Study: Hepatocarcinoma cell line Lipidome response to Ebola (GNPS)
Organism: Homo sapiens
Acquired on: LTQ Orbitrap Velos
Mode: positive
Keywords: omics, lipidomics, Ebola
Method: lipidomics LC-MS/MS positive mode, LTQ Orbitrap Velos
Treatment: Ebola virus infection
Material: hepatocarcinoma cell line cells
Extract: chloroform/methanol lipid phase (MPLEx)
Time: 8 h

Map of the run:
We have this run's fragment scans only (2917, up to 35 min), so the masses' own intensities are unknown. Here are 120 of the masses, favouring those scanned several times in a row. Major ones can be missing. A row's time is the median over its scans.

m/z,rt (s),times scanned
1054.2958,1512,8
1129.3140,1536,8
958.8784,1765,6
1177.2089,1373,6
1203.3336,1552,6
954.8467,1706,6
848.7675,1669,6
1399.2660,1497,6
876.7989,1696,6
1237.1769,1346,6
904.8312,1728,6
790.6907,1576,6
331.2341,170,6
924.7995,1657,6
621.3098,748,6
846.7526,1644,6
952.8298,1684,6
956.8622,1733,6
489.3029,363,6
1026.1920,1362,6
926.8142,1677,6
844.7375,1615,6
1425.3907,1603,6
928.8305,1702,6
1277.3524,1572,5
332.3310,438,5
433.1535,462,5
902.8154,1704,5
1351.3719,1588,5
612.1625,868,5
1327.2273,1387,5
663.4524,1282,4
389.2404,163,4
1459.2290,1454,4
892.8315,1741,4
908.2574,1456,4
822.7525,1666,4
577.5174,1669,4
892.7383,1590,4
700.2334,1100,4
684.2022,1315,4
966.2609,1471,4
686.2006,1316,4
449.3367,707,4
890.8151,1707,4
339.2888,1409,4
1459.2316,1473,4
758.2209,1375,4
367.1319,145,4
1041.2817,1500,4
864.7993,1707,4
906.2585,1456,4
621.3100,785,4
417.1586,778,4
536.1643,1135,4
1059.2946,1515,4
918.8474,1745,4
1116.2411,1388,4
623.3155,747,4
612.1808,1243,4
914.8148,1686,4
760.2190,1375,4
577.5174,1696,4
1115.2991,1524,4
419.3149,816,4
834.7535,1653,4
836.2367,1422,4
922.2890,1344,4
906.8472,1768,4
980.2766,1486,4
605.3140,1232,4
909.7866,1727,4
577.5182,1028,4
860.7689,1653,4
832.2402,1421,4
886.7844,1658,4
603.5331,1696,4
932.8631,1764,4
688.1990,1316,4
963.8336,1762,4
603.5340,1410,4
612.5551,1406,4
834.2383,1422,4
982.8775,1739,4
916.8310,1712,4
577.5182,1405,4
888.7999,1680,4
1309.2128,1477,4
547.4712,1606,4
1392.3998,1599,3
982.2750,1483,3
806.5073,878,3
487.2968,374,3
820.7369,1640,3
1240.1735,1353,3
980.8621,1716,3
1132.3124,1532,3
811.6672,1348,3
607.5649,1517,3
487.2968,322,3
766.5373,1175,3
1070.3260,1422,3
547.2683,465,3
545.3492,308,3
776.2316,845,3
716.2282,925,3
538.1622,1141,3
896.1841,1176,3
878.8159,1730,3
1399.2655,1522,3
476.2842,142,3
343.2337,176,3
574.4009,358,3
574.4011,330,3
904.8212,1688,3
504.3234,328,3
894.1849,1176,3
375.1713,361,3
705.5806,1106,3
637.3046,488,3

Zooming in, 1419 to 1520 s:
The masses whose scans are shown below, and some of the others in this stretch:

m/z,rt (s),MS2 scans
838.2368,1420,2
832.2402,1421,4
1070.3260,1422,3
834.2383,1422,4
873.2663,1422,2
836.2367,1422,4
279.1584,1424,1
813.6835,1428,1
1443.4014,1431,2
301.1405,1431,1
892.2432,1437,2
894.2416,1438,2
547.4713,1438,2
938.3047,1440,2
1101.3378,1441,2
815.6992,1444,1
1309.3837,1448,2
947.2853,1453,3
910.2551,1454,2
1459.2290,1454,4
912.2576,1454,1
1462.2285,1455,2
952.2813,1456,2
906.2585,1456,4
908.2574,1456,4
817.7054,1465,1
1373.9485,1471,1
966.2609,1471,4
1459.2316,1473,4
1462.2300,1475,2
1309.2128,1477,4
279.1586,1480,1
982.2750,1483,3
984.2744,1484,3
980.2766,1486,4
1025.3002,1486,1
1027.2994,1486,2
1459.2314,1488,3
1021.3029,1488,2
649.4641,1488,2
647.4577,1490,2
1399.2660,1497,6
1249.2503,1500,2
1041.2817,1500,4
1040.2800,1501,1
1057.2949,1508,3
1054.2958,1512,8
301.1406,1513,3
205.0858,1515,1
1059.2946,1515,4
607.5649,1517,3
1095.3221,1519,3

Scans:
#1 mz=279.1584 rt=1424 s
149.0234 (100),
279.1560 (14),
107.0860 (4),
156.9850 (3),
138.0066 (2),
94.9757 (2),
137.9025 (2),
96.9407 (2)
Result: C16H23O4+; most likely C16H22O4 as [M+H]+. No structure assigned. Confidence 0.95. Likely class: Benzene and substituted derivatives.
Peak assignments:
279.1560 precursor
149.0234 C8H5O3+
Possible structures for C16H22O4 [M+H]+ (probability):
0.29 Diisobutyl phthalate, CC(C)COC(=O)c1ccccc1C(=O)OCC(C)C
0.07 Octyl hydrogen phthalate, CCCCCCCCOC(=O)c1ccccc1C(=O)O
0.06 Dibutyl phthalate, CCCCOC(=O)c1ccccc1C(=O)OCCCC
0.58 something else

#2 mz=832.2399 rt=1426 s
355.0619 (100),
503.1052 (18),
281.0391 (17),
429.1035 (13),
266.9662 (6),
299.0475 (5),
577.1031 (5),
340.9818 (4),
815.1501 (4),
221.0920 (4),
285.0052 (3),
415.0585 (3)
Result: Likely siloxane background ion. This scan alone may not settle the call. Confidence 0.93.

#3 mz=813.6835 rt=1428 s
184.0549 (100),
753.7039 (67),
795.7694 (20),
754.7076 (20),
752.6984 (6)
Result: Ion formula probably C47H94N2O6P+. This scan alone may not settle the call. Some main peaks are unassigned, so the spectrum may be mixed.

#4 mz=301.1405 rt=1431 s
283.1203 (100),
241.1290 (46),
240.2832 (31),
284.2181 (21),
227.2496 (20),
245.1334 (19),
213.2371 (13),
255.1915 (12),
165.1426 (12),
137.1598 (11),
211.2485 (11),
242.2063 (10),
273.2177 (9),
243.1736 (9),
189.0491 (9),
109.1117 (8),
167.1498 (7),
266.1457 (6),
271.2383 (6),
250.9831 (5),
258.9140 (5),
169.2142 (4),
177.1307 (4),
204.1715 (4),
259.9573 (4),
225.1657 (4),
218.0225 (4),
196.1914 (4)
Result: Ion formula probably C16H22NaO4+. This scan alone may not settle the call. Some main peaks are unassigned, so the spectrum may be mixed.

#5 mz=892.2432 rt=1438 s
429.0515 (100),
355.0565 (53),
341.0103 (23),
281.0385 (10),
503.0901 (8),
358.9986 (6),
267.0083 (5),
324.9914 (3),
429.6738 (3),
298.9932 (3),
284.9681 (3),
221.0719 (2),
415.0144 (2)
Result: Likely siloxane background ion. This scan alone may not settle the call. Confidence 0.93.

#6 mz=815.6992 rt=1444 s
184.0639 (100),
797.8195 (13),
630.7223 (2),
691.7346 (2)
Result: Ion formula probably C47H96N2O6P+.

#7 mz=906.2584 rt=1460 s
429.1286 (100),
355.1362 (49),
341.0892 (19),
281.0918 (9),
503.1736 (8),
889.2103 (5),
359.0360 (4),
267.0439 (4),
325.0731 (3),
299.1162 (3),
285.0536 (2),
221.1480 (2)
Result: Likely siloxane background ion. This scan alone may not settle the call. Confidence 0.93.

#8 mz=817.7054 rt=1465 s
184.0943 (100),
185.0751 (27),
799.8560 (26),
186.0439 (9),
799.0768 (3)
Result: Ion formula probably C47H96N2O6P+. What was isolated is the M+2 isotope of that ion.

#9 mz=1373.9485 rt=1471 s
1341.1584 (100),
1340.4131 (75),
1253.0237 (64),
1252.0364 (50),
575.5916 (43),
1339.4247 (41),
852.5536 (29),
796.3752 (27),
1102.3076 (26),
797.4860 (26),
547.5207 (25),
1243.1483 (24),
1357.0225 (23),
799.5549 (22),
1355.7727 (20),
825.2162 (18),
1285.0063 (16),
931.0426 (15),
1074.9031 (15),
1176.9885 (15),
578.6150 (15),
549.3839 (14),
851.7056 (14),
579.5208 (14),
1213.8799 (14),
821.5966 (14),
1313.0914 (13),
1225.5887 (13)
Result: Ion formula probably C75H139O17P2+. This ion alone may not settle the call.

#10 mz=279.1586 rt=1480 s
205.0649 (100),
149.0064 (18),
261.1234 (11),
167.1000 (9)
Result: Ion formula probably C16H23O4+. This scan alone may not settle the call. Some main peaks are unassigned, so the spectrum may be mixed.

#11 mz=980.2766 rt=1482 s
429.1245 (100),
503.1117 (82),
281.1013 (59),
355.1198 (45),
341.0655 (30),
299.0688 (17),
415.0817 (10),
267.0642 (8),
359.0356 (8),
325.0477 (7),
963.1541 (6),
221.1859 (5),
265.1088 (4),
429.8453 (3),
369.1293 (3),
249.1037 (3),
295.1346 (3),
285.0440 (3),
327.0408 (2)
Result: Likely siloxane background ion. This scan alone may not settle the call. Confidence 0.93.

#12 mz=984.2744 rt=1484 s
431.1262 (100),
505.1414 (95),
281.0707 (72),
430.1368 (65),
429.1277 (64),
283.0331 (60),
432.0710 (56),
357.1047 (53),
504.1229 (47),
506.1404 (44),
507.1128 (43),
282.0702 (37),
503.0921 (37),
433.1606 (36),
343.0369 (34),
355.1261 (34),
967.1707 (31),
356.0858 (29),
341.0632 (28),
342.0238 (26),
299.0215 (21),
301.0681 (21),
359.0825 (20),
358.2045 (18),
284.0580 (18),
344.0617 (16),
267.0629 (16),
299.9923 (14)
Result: Likely siloxane background ion. This scan alone may not settle the call. Confidence 0.93.

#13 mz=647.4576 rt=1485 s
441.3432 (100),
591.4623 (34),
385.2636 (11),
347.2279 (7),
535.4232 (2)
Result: Ion formula probably C42H64O3P+. This scan alone may not settle the call.

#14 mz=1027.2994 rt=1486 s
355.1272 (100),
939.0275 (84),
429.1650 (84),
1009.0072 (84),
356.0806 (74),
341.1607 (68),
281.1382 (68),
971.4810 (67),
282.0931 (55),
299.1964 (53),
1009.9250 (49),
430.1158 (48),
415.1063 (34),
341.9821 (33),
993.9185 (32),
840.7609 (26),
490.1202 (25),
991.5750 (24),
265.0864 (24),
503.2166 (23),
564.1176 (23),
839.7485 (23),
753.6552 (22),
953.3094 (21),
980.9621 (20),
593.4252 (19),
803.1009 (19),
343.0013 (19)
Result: Likely siloxane background ion. This scan alone may not settle the call. Confidence 0.93.

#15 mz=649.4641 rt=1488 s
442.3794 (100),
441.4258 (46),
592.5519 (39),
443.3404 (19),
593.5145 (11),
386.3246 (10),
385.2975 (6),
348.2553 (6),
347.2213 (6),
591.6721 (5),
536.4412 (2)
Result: Ion formula probably C42H64O3P+. What was isolated is the M+2 isotope of that ion.

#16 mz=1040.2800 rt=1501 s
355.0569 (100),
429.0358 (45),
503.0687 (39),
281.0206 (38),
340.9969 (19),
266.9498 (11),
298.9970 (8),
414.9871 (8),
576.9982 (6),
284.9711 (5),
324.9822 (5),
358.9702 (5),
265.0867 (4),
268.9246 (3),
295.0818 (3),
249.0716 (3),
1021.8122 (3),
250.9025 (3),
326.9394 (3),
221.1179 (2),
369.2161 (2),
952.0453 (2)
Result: Likely siloxane background ion. This scan alone may not settle the call. Confidence 0.93.

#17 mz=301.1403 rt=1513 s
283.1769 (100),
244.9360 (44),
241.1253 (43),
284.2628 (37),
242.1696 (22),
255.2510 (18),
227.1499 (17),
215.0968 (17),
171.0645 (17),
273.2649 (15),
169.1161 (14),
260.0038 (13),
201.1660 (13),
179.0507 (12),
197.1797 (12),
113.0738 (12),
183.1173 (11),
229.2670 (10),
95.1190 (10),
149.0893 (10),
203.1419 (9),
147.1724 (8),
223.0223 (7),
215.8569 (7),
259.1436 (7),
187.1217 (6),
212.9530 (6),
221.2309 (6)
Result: Ion formula probably C16H22NaO4+. This scan alone may not settle the call. Some main peaks are unassigned, so the spectrum may be mixed.

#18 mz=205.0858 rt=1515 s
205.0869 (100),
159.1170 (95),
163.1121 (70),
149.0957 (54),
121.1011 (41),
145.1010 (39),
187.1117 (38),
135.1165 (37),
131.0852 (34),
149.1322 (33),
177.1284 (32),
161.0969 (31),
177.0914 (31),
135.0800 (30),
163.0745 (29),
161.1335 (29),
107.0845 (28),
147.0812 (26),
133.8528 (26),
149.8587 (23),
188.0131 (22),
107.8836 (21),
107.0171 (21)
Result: Ion formula probably C12H13O3+. This scan alone may not settle the call.

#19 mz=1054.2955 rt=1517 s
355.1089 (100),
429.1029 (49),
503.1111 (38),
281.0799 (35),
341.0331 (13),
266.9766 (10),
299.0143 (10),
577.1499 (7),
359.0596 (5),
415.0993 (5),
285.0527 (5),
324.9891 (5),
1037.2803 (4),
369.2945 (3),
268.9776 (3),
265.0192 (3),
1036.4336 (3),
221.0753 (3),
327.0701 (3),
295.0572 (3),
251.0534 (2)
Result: Likely siloxane background ion. This scan alone may not settle the call. Confidence 0.93.

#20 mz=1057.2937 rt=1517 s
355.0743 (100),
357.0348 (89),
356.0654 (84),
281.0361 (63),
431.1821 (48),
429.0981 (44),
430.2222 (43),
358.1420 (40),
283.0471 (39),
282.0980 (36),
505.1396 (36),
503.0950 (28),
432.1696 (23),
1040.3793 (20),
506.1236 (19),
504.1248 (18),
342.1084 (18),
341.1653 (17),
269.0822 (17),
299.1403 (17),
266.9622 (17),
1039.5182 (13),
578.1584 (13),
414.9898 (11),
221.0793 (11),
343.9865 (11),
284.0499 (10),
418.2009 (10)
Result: Likely siloxane background ion. This scan alone may not settle the call. Confidence 0.93.

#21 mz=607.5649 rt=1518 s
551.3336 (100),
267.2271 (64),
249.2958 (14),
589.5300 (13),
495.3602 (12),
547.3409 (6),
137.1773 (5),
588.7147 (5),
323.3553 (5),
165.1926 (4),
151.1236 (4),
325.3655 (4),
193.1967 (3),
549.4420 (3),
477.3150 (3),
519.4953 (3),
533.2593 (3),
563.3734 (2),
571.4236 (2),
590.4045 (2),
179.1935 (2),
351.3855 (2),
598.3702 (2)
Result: Ion formula C39H75O4+; adduct and structure open. This scan alone may not settle the call.

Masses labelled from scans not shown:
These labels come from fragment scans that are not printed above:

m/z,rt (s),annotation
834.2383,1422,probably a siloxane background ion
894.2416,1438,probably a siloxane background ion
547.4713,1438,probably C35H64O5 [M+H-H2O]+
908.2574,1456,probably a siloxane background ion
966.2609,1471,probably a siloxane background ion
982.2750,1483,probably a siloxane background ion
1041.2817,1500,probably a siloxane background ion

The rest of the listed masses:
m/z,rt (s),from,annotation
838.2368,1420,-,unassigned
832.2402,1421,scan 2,probably a siloxane background ion
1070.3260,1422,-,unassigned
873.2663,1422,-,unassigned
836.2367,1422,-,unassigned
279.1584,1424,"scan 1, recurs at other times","probably C16H22O4 [M+H]+ (perhaps background, or a peak's tail)"
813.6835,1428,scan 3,tentatively C47H94N2O6P+ (the spectrum may be mixed)
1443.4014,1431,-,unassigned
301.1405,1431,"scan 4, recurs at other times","tentatively C16H22NaO4+ (the spectrum may be mixed) (perhaps background, or a peak's tail)"
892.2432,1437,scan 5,probably a siloxane background ion
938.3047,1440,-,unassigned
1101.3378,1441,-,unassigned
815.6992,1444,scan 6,tentatively C47H96N2O6P+
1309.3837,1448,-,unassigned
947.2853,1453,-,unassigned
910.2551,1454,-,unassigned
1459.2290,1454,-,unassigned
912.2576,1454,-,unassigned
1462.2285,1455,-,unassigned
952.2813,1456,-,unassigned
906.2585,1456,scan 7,probably a siloxane background ion
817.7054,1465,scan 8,perhaps an isotope peak of C47H96N2O6P+
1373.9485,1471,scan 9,tentatively C75H139O17P2+
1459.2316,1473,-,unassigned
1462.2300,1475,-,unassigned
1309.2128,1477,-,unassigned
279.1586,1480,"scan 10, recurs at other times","tentatively C16H23O4+ (the spectrum may be mixed) (perhaps background, or a peak's tail)"
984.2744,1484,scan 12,probably a siloxane background ion
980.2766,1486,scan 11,probably a siloxane background ion
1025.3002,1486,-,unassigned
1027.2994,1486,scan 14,probably a siloxane background ion
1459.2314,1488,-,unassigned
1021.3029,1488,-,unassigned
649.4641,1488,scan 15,perhaps an isotope peak of C42H64O3P+
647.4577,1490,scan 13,tentatively C42H64O3P+
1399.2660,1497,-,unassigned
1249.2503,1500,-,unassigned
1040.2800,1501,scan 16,probably a siloxane background ion
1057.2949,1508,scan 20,probably a siloxane background ion
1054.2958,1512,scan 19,probably a siloxane background ion
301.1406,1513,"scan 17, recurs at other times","tentatively C16H22NaO4+ (the spectrum may be mixed) (perhaps background, or a peak's tail)"
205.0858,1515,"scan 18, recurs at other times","tentatively C12H13O3+ (perhaps background, or a peak's tail)"
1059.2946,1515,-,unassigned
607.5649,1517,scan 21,probably C39H75O4+
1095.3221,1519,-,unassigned